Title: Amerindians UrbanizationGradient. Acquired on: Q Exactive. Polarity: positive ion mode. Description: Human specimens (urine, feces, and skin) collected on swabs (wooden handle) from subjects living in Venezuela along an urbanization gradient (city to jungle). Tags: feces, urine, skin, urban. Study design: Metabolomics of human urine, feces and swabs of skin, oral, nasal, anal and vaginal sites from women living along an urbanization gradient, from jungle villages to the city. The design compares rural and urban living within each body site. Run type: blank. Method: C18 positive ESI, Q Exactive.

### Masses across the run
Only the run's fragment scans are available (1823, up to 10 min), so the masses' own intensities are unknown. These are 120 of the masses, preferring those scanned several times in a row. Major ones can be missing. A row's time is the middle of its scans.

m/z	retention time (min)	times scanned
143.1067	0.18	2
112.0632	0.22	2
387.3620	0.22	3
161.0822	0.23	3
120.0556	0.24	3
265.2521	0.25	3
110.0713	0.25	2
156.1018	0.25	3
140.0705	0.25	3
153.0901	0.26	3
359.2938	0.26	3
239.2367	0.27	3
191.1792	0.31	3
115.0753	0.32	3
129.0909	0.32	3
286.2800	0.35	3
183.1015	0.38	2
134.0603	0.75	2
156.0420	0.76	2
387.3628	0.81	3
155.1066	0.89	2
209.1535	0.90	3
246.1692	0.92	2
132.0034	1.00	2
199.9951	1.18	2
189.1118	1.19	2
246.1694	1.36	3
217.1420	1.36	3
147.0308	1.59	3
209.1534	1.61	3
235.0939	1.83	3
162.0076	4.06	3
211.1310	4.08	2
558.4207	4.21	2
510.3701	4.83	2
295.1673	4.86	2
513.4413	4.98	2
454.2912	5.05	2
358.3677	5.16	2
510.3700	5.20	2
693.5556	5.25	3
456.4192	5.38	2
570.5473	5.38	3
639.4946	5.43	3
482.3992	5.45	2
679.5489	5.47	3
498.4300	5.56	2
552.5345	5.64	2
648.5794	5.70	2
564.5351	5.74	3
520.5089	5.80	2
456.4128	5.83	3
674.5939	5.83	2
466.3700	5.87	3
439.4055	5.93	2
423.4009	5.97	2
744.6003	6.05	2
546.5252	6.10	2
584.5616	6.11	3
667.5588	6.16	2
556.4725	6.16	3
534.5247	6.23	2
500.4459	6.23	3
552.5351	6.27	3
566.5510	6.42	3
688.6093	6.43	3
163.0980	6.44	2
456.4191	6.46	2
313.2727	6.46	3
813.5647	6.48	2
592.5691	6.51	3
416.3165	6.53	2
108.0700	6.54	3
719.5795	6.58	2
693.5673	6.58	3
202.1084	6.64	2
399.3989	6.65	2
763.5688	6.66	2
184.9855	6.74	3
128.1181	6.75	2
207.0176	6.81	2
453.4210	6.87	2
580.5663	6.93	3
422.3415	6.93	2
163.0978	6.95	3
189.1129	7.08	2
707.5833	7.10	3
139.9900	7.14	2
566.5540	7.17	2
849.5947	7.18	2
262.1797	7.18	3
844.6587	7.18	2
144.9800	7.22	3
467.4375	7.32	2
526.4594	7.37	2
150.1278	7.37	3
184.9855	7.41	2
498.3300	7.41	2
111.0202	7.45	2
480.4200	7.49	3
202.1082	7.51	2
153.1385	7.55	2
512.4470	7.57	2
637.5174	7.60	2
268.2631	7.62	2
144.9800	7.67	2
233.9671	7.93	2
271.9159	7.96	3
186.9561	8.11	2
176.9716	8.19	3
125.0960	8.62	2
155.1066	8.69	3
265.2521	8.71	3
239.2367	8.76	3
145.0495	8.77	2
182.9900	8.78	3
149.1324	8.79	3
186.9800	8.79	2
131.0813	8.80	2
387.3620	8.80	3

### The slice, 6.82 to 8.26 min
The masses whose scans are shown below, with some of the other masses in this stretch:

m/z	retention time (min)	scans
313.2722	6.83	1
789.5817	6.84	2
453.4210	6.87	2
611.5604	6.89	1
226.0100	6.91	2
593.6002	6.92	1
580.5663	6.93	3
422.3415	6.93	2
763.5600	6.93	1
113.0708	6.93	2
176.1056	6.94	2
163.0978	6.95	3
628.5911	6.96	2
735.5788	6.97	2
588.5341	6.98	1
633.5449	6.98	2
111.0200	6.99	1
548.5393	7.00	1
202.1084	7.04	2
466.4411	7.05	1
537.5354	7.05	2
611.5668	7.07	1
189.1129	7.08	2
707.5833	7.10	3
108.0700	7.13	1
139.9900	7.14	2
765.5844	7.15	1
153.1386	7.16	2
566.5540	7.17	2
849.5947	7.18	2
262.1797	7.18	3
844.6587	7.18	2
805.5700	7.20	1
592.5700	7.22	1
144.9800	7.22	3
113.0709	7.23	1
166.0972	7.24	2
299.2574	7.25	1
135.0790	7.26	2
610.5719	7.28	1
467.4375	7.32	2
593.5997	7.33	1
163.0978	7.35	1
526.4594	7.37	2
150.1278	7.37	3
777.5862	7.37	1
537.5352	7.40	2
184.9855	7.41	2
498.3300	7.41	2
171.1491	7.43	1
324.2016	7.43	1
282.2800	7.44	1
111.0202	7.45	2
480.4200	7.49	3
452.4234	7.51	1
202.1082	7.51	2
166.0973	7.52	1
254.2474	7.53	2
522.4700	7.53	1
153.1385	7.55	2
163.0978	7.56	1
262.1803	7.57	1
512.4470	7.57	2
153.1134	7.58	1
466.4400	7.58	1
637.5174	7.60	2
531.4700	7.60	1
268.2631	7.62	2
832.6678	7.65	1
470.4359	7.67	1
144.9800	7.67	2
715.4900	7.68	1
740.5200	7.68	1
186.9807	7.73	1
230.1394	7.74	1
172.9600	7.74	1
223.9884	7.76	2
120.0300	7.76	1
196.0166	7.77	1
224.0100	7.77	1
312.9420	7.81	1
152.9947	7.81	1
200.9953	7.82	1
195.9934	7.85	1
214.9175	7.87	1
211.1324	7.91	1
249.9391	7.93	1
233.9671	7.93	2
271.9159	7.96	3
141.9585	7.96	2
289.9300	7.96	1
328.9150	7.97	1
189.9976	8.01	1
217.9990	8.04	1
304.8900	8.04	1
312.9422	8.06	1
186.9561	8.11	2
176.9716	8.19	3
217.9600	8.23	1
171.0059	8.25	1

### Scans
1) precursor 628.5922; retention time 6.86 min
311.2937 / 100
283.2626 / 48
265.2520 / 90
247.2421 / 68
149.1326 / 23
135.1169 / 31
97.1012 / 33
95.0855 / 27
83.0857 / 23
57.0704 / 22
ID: Small ions: 149.1326 C11H17+, 135.1169 C10H15+, 97.1012 C7H13+, 95.0855 C7H11+, 83.0857 C6H11+, 57.0704 C4H9+. Formula: undetermined. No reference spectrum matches.

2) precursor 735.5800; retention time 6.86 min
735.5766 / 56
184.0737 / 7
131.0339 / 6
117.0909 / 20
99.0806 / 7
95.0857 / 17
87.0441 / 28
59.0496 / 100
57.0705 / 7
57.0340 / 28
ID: Small ions: 95.0857 C7H11+, 87.0441 C4H7O2+, 59.0496 C3H7O+, 57.0705 C4H9+, 57.0340 C3H5O+. Formula candidates: C44H79O8+, score 0.18. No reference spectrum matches.

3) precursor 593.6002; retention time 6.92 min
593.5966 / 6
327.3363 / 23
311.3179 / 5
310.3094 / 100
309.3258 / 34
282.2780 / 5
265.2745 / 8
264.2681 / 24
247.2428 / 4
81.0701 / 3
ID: Likely formula C38H76N2O2 ([M+H]+, ion C38H77N2O2+). (p = 0.95).
Peak assignments:
m/z 264.2681 C18H34N+
m/z 282.2780 C18H36NO+
m/z 309.3258 C20H41N2+
m/z 310.3094 C20H40NO+
m/z 327.3363 C20H43N2O+
m/z 593.5966 C38H77N2O2+ (precursor)
Ranked candidates for C38H76N2O2 [M+H]+:
CCCCCCCCCCCCCCCCCC(=O)NCCNC(=O)CCCCCCCCCCCCCCCCC 0.43
N-(2-aminoethyl)-N-octadecanoyloctadecanamide, CCCCCCCCCCCCCCCCCC(=O)N(CCN)C(=O)CCCCCCCCCCCCCCCCC 0.12
not listed 0.45

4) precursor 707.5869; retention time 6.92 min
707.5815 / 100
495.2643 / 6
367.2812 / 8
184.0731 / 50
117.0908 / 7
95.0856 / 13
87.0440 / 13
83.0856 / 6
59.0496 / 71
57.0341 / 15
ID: Small ions: 95.0856 C7H11+, 87.0440 C4H7O2+, 83.0856 C6H11+, 59.0496 C3H7O+, 57.0341 C3H5O+. Formula: undetermined. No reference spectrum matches.

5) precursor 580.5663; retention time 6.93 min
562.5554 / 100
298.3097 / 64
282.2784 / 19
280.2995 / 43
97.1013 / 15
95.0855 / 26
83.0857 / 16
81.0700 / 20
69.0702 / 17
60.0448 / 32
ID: Tentatively the lipid Cer 37:1;O2 (C37H73NO3, [M+H]+). (p = 0.63).
Peak assignments:
m/z 60.0448 C2H6NO+
m/z 69.0702 C5H9+
m/z 81.0700 C6H9+
m/z 83.0857 C6H11+
m/z 95.0855 C7H11+
m/z 97.1013 C7H13+
m/z 280.2995 C19H38N+
m/z 282.2784 C18H36NO+
m/z 298.3097 C19H40NO+
m/z 562.5554 C37H72NO2+ (H2O lost)

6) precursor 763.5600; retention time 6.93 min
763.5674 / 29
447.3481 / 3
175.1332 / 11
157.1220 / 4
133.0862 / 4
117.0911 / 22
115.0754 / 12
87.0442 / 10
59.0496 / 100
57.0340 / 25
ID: Small ions: 87.0442 C4H7O2+, 59.0496 C3H7O+, 57.0340 C3H5O+. Formula: undetermined. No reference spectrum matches.

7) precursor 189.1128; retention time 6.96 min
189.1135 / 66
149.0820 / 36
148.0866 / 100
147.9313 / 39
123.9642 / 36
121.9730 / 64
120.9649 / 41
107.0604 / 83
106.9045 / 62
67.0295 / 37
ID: Ion formula C10H13N4+; adduct and structure open. This scan alone may not settle the call.

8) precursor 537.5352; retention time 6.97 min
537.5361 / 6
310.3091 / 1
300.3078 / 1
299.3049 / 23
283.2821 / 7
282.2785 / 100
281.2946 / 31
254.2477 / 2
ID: Tentatively N-[2-(hexadecanoylamino)ethyl]hexadecanamide, CCCCCCCCCCCCCCCC(=O)NCCNC(=O)CCCCCCCCCCCCCCC or a related isomer (C34H68N2O2, [M+H]+). (p = 0.68).
Peak assignments:
m/z 281.2946 C18H37N2+
m/z 282.2785 C18H36NO+
m/z 299.3049 C18H39N2O+
m/z 537.5361 C34H69N2O2+ (precursor)

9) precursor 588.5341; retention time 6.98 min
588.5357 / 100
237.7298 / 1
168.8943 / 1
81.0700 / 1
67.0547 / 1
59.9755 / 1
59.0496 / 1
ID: Best ion formula, uncertain: C38H70NO3+. (p = 0.51).
Peak assignments:
m/z 59.0496 C3H7O+
m/z 67.0547 C5H7+
m/z 81.0700 C6H9+
m/z 588.5357 C38H70NO3+ (precursor)

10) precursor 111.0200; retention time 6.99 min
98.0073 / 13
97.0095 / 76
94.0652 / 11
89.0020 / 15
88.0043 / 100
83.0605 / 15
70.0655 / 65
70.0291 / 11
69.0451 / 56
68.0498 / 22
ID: Formula: undetermined. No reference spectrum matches.

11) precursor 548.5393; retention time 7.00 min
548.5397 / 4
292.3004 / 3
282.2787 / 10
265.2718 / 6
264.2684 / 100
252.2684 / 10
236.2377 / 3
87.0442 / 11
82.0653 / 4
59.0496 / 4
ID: The fragments point to ceramide: Cer 18:1;O2/18:0, C36H71NO3, [M+H-H2O]+.
Peak assignments:
m/z 59.0496 C3H7O+
m/z 87.0442 C4H7O2+
m/z 252.2684 C17H34N+
m/z 264.2684 C18H34N+
m/z 282.2787 C18H36NO+
m/z 548.5397 C36H70NO2+ (precursor)

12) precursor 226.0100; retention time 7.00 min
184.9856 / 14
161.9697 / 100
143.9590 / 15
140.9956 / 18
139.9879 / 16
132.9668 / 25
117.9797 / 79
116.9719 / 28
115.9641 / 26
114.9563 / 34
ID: Likely inorganic or metal-containing ion. (p = 0.80)

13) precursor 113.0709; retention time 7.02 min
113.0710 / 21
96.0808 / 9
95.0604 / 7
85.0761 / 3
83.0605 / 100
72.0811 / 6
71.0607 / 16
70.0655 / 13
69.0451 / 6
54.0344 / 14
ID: Likely formula C5H8N2O ([M+H]+, ion C5H9N2O+). (p = 0.78).
Peak assignments:
m/z 54.0344 C3H4N+ (C2H5NO lost)
m/z 69.0451 C3H5N2+ (C2H4O lost)
m/z 70.0655 C4H8N+ (HNCO lost)
m/z 71.0607 C3H7N2+ (C2H2O lost)
m/z 83.0605 C4H7N2+ (CH2O lost)
m/z 95.0604 C5H7N2+ (H2O lost)
m/z 113.0710 C5H9N2O+ (precursor)

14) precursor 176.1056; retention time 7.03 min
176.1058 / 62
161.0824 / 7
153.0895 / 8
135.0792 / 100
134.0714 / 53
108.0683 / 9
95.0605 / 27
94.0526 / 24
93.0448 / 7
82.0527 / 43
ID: Formula: undetermined. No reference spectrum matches.

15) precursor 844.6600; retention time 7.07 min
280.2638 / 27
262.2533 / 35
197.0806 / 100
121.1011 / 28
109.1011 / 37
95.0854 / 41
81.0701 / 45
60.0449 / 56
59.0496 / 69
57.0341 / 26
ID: Small ions: 121.1011 C9H13+, 109.1011 C8H13+, 95.0854 C7H11+, 81.0701 C6H9+, 60.0449 C2H6NO+, 59.0496 C3H7O+, 57.0341 C3H5O+. Formula: undetermined. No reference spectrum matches.

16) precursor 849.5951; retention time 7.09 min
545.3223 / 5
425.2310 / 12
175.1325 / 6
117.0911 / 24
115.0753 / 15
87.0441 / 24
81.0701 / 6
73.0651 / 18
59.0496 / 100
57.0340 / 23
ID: Small ions: 87.0441 C4H7O2+, 81.0701 C6H9+, 73.0651 C4H9O+, 59.0496 C3H7O+, 57.0340 C3H5O+. Formula: undetermined. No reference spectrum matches.

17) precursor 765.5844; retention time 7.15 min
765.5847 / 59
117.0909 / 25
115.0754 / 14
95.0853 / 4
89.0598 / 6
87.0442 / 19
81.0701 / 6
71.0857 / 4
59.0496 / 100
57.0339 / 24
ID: Small ions: 89.0598 C4H9O2+, 87.0442 C4H7O2+, 81.0701 C6H9+, 59.0496 C3H7O+, 57.0339 C3H5O+. Formula: undetermined. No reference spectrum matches.

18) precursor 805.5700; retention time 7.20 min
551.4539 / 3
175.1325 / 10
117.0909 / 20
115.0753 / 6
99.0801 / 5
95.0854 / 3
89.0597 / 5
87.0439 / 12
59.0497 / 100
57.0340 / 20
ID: Small ions: 89.0597 C4H9O2+, 87.0439 C4H7O2+, 59.0497 C3H7O+, 57.0340 C3H5O+. Formula: undetermined. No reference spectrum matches.

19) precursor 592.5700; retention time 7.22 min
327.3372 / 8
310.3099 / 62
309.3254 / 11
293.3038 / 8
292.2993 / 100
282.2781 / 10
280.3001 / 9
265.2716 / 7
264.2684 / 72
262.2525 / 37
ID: Formula: undetermined. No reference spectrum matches.

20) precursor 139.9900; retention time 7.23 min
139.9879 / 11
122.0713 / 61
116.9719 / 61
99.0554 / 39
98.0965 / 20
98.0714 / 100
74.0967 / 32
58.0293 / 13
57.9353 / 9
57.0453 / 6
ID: Formula: undetermined. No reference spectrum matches.

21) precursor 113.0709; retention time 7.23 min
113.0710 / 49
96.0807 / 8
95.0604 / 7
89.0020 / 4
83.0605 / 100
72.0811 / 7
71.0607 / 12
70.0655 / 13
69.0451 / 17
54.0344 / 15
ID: Likely formula C5H8N2O ([M+H]+, ion C5H9N2O+). (p = 0.77).
Peak assignments:
m/z 54.0344 C3H4N+ (C2H5NO lost)
m/z 69.0451 C3H5N2+ (C2H4O lost)
m/z 70.0655 C4H8N+ (HNCO lost)
m/z 71.0607 C3H7N2+ (C2H2O lost)
m/z 83.0605 C4H7N2+ (CH2O lost)
m/z 95.0604 C5H7N2+ (H2O lost)
m/z 113.0710 C5H9N2O+ (precursor)

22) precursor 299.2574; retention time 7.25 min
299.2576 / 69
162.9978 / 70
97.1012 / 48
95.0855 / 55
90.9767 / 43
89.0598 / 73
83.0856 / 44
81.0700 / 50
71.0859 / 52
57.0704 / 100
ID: Likely formula C18H34O3 ([M+H]+, ion C18H35O3+). (p = 0.75).
Peak assignments:
m/z 57.0704 C4H9+
m/z 71.0859 C5H11+
m/z 81.0700 C6H9+
m/z 83.0856 C6H11+
m/z 95.0855 C7H11+
m/z 97.1012 C7H13+
m/z 299.2576 C18H35O3+ (precursor)
Ranked candidates for C18H34O3 [M+H]+:
FA 18:1+1O, CCCCCCCCC1OC1CCCCCCCC(=O)O 0.06
10-Oxooctadecanoic acid, CCCCCCCCC(=O)CCCCCCCCC(=O)O 0.04
not listed 0.90

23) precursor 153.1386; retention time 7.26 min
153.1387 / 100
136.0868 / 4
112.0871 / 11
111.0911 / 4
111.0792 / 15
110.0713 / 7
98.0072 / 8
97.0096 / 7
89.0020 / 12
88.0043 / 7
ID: Ion formula C9H17N2+; adduct and structure open. Another ion of the same compound would help confirm this.

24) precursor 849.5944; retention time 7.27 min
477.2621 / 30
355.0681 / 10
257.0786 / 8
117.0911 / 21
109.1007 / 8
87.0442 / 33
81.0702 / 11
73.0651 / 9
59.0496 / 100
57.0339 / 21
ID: Small ions: 109.1007 C8H13+, 87.0442 C4H7O2+, 81.0702 C6H9+, 73.0651 C4H9O+, 59.0496 C3H7O+, 57.0339 C3H5O+. Formula: undetermined. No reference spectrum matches.

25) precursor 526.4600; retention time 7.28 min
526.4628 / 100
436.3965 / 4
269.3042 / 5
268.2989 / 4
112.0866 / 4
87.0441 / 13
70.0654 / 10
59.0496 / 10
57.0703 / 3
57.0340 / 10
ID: Formula candidates: C35H60NO2+, score 0.82. If right, neutral C35H59NO2, [M+H]+. Assuming C35H60NO2+: assigned product ions: 436.3965 C31H50N+, 268.2989 C18H38N+, 87.0441 C4H7O2+, 70.0654 C4H8N+, 59.0496 C3H7O+, 57.0703 C4H9+, 57.0340 C3H5O+. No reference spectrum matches.

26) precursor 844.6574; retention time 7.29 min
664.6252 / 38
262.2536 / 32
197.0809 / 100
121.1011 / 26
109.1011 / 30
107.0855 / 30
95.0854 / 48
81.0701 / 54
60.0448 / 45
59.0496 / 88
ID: Small ions: 121.1011 C9H13+, 109.1011 C8H13+, 107.0855 C8H11+, 95.0854 C7H11+, 81.0701 C6H9+, 60.0448 C2H6NO+, 59.0496 C3H7O+. Formula: undetermined. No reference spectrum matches.

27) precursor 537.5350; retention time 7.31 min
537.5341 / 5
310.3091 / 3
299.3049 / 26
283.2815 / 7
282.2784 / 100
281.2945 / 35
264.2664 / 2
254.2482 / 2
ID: Tentatively N-[2-(hexadecanoylamino)ethyl]hexadecanamide, CCCCCCCCCCCCCCCC(=O)NCCNC(=O)CCCCCCCCCCCCCCC or a related isomer (C34H68N2O2, [M+H]+). (p = 0.68).
Peak assignments:
m/z 281.2945 C18H37N2+
m/z 282.2784 C18H36NO+
m/z 299.3049 C18H39N2O+
m/z 537.5341 C34H69N2O2+ (precursor)

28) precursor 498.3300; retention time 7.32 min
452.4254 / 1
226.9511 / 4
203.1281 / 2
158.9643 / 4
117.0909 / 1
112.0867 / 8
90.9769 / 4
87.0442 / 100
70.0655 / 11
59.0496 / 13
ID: Best ion formula, uncertain: C23H48NO10+. This scan alone may not settle the call. (p = 0.50).
Peak assignments:
m/z 59.0496 C3H7O+
m/z 87.0442 C4H7O2+

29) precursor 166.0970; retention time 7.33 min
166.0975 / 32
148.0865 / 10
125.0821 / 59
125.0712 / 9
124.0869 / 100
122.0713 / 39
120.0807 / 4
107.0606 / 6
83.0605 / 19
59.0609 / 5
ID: Likely formula C8H11N3O ([M+H]+, ion C8H12N3O+). (p = 0.89).
Peak assignments:
m/z 59.0609 C2H7N2+
m/z 83.0605 C4H7N2+ (C4H5NO lost)
m/z 107.0606 C6H7N2+ (C2H5NO lost)
m/z 122.0713 C6H8N3+ (C2H4O lost)
m/z 124.0869 C6H10N3+ (C2H2O lost)
m/z 125.0712 C6H9N2O+ (C2H3N lost)
m/z 148.0865 C8H10N3+ (H2O lost)
m/z 166.0975 C8H12N3O+ (precursor)
Ranked candidates for C8H11N3O [M+H]+:
N-(2,5-dimethylpyrimidin-4-yl)acetamide, CC(=O)Nc1nc(C)ncc1C (in silico) 0.09
CC(=O)Nc1cnc(C)nc1C (in silico) 0.04
CC(=O)Nc1nc(C)cnc1C (in silico) 0.04
not listed 0.83

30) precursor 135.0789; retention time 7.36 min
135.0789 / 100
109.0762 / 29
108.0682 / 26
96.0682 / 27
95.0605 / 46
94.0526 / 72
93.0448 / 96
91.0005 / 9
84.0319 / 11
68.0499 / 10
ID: Precursor loses HCN to 108.0682. Small ions: 95.0605 C5H7N2+, 93.0448 C5H5N2+, 68.0499 C4H6N+. Formula: undetermined. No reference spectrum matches.

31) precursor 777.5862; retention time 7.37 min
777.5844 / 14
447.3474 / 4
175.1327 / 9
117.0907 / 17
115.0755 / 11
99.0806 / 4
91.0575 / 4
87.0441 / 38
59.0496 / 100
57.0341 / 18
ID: Small ions: 87.0441 C4H7O2+, 59.0496 C3H7O+, 57.0341 C3H5O+. Formula: undetermined. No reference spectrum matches.

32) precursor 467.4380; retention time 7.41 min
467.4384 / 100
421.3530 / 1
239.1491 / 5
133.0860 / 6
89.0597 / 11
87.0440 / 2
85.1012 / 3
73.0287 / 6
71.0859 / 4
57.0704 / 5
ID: Small ions: 89.0597 C4H9O2+, 87.0440 C4H7O2+, 85.1012 C6H13+, 73.0287 C3H5O2+, 71.0859 C5H11+, 57.0704 C4H9+. Commonly read as 89.0597 (polyethylene glycol unit), though other structures fit. Formula: undetermined. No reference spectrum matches.

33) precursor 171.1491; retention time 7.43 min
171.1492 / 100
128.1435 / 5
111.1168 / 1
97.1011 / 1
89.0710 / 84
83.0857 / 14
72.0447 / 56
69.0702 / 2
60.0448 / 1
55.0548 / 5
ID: Likely formula C9H18N2O ([M+H]+, ion C9H19N2O+). (p = 0.90).
Peak assignments:
m/z 55.0548 C4H7+
m/z 72.0447 C3H6NO+ (C6H13N lost)
m/z 83.0857 C6H11+ (C3H8N2O lost)
m/z 89.0710 C3H9N2O+ (C6H10 lost)
m/z 128.1435 C8H18N+ (HNCO lost)
m/z 171.1492 C9H19N2O+ (precursor)
Ranked candidates for C9H18N2O [M+H]+:
3-Cyclohexyl-1,1-dimethylurea, CN(C)C(=O)NC1CCCCC1 0.28
not listed 0.72

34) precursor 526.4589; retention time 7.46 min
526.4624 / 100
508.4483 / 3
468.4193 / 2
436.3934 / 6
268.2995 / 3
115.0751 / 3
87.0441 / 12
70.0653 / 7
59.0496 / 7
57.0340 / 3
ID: Precursor loses H2O to 508.4483. Formula candidates: C35H60NO2+, score 0.82. If right, neutral C35H59NO2, [M+H]+. Assuming C35H60NO2+: fragments: 468.4193 C32H54NO+, 436.3934 C31H50N+, 268.2995 C18H38N+, 115.0751 C6H11O2+, 87.0441 C4H7O2+, 70.0653 C4H8N+, 59.0496 C3H7O+, 57.0340 C3H5O+. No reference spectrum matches.

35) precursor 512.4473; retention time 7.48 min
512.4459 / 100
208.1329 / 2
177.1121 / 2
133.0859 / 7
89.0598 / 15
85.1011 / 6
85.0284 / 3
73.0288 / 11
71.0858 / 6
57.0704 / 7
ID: Small ions: 89.0598 C4H9O2+, 85.1011 C6H13+, 85.0284 C4H5O2+, 73.0288 C3H5O2+, 71.0858 C5H11+, 57.0704 C4H9+. Commonly read as 89.0598 (polyethylene glycol unit), though other structures fit. Formula: undetermined. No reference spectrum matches.

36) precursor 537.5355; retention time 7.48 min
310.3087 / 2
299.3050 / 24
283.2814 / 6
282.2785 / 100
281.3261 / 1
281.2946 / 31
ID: Tentatively N-[2-(hexadecanoylamino)ethyl]hexadecanamide, CCCCCCCCCCCCCCCC(=O)NCCNC(=O)CCCCCCCCCCCCCCC or a related isomer (C34H68N2O2, [M+H]+). (p = 0.68).
Peak assignments:
m/z 281.2946 C18H37N2+
m/z 282.2785 C18H36NO+
m/z 299.3050 C18H39N2O+

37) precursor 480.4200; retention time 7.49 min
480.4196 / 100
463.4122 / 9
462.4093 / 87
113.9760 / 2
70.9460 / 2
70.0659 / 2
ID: Best ion formula, uncertain: C33H54NO+. (p = 0.89).
Peak assignments:
m/z 462.4093 C33H52N+ (H2O lost)
m/z 480.4196 C33H54NO+ (precursor)
Ranked candidates for C33H53NO [M+H]+:
2-[methyl(octadecyl)amino]-1,2-diphenylethanol, CCCCCCCCCCCCCCCCCCN(C)C(c1ccccc1)C(O)c1ccccc1 0.28
2-(dibenzylamino)nonadecan-3-ol, CCCCCCCCCCCCCCCCC(O)C(C)N(Cc1ccccc1)Cc1ccccc1 0.06
3-(dibenzylamino)nonadecan-4-ol, CCCCCCCCCCCCCCCC(O)C(CC)N(Cc1ccccc1)Cc1ccccc1 0.03
not listed 0.63

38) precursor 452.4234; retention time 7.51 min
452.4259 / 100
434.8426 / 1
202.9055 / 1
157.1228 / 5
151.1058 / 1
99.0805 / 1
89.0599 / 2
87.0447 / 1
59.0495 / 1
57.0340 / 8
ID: Small ions: 157.1228 C9H17O2+, 89.0599 C4H9O2+, 87.0447 C4H7O2+, 59.0495 C3H7O+, 57.0340 C3H5O+. Commonly read as 89.0599 (polyethylene glycol unit), though other structures fit. Formula: undetermined. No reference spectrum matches.

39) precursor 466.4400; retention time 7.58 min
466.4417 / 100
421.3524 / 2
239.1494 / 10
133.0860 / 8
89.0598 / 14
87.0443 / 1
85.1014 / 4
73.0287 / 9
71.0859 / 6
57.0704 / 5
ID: Small ions: 89.0598 C4H9O2+, 87.0443 C4H7O2+, 85.1014 C6H13+, 73.0287 C3H5O2+, 71.0859 C5H11+, 57.0704 C4H9+. Commonly read as 89.0598 (polyethylene glycol unit), though other structures fit. Formula: undetermined. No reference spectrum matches.

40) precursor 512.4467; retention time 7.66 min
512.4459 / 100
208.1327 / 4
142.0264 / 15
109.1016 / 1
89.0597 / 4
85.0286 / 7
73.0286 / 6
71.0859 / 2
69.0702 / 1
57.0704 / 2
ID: Small ions: 109.1016 C8H13+, 89.0597 C4H9O2+, 85.0286 C4H5O2+, 73.0286 C3H5O2+, 71.0859 C5H11+, 69.0702 C5H9+, 57.0704 C4H9+. Commonly read as 89.0597 (polyethylene glycol unit), though other structures fit. Formula: undetermined. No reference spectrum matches.

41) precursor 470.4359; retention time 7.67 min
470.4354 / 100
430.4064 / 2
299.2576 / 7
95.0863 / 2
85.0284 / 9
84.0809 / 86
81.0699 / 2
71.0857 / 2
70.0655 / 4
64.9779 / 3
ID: Formula candidates: C32H56NO+, score 0.82. If right, neutral C32H55NO, [M+H]+. Assuming C32H56NO+: fragments: 84.0809 C5H10N+, 70.0655 C4H8N+. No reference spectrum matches.

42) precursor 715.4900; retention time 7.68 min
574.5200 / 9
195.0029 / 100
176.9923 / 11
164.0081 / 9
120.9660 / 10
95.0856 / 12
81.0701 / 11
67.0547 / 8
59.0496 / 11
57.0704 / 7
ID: Best ion formula, uncertain: C37H73NaO9P+. (p = 0.58). Class: Glycerophospholipids.
Peak assignments:
m/z 57.0704 C4H9+
m/z 59.0496 C3H7O+
m/z 67.0547 C5H7+
m/z 81.0701 C6H9+
m/z 95.0856 C7H11+
m/z 176.9923 C3H7NaO5P+
m/z 195.0029 C3H9NaO6P+

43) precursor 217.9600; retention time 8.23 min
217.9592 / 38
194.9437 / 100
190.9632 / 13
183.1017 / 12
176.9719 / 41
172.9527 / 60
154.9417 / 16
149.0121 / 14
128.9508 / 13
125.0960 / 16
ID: Likely inorganic or metal-containing ion. (p = 0.80)

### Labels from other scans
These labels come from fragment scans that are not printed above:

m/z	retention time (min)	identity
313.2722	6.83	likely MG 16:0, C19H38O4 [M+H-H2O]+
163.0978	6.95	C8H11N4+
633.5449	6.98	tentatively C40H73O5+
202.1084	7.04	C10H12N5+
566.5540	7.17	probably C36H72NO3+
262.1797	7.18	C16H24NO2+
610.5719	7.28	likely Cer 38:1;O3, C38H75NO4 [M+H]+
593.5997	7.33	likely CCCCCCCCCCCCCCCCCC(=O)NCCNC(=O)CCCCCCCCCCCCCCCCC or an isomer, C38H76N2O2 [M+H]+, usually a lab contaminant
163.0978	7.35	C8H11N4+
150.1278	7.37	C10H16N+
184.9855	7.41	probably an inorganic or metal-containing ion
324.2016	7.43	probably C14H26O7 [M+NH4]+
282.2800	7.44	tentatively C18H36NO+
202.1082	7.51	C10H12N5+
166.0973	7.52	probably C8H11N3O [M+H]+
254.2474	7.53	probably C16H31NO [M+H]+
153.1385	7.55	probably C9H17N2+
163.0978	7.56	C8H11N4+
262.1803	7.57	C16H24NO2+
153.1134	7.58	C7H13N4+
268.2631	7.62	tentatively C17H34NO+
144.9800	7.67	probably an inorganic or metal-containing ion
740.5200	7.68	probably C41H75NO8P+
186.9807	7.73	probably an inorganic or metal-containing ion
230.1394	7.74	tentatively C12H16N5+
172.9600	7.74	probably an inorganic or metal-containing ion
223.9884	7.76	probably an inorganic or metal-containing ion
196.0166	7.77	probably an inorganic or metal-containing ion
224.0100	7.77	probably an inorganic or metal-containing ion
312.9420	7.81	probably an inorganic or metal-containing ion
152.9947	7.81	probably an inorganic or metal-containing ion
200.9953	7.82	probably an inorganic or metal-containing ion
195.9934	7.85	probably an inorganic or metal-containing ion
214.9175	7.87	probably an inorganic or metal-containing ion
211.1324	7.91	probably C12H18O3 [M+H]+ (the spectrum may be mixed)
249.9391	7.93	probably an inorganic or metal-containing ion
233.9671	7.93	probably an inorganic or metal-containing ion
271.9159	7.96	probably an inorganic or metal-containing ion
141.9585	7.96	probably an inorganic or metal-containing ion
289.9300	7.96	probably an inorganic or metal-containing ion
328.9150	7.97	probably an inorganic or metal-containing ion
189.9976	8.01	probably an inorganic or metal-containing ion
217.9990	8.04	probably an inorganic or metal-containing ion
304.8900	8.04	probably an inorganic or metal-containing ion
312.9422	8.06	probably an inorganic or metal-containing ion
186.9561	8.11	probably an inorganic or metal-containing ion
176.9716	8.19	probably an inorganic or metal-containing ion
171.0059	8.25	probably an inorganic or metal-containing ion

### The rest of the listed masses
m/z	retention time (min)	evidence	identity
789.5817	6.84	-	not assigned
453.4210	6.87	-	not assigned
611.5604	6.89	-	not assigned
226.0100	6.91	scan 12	probably an inorganic or metal-containing ion
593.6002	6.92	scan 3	probably C38H76N2O2 [M+H]+
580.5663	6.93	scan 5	tentatively Cer 37:1;O2, C37H73NO3 [M+H]+
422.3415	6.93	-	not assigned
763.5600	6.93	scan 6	not assigned
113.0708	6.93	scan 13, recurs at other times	probably C5H8N2O [M+H]+ (perhaps background, or a peak's tail)
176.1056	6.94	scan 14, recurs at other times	not assigned (perhaps background, or a peak's tail)
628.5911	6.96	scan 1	not assigned
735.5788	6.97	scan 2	not assigned
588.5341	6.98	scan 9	tentatively C38H70NO3+
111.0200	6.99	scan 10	not assigned
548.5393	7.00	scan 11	Cer 18:1;O2/18:0, C36H71NO3 [M+H-H2O]+
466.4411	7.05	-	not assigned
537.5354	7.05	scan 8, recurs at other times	tentatively N-[2-(hexadecanoylamino)ethyl]hexadecanamide or an isomer, C34H68N2O2 [M+H]+, usually a lab contaminant (perhaps background, or a peak's tail)
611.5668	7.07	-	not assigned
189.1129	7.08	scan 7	probably C10H13N4+
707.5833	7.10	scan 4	not assigned
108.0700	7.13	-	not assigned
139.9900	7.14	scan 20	not assigned
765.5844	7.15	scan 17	not assigned
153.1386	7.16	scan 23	probably C9H17N2+
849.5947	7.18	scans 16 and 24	not assigned
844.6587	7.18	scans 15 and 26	not assigned
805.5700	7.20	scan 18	not assigned
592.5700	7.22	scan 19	not assigned
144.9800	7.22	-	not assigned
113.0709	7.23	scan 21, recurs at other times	probably C5H8N2O [M+H]+ (perhaps background, or a peak's tail)
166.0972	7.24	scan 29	probably C8H11N3O [M+H]+
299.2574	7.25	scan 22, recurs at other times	probably C18H34O3 [M+H]+ (perhaps background, or a peak's tail)
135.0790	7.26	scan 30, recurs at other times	not assigned (perhaps background, or a peak's tail)
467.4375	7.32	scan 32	not assigned
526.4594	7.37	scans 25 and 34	not assigned
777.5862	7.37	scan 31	not assigned
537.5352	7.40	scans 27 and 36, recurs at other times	tentatively N-[2-(hexadecanoylamino)ethyl]hexadecanamide or an isomer, C34H68N2O2 [M+H]+, usually a lab contaminant (perhaps background, or a peak's tail)
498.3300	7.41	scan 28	tentatively C23H48NO10+
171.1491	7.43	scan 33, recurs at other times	probably C9H18N2O [M+H]+ (perhaps background, or a peak's tail)
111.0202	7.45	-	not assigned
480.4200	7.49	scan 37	tentatively C33H54NO+
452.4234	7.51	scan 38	not assigned
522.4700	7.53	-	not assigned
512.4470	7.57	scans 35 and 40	not assigned
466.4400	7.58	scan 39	not assigned
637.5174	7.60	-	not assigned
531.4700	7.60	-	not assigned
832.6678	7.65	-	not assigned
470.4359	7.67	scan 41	not assigned
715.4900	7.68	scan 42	tentatively C37H73NaO9P+
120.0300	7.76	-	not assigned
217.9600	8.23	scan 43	probably an inorganic or metal-containing ion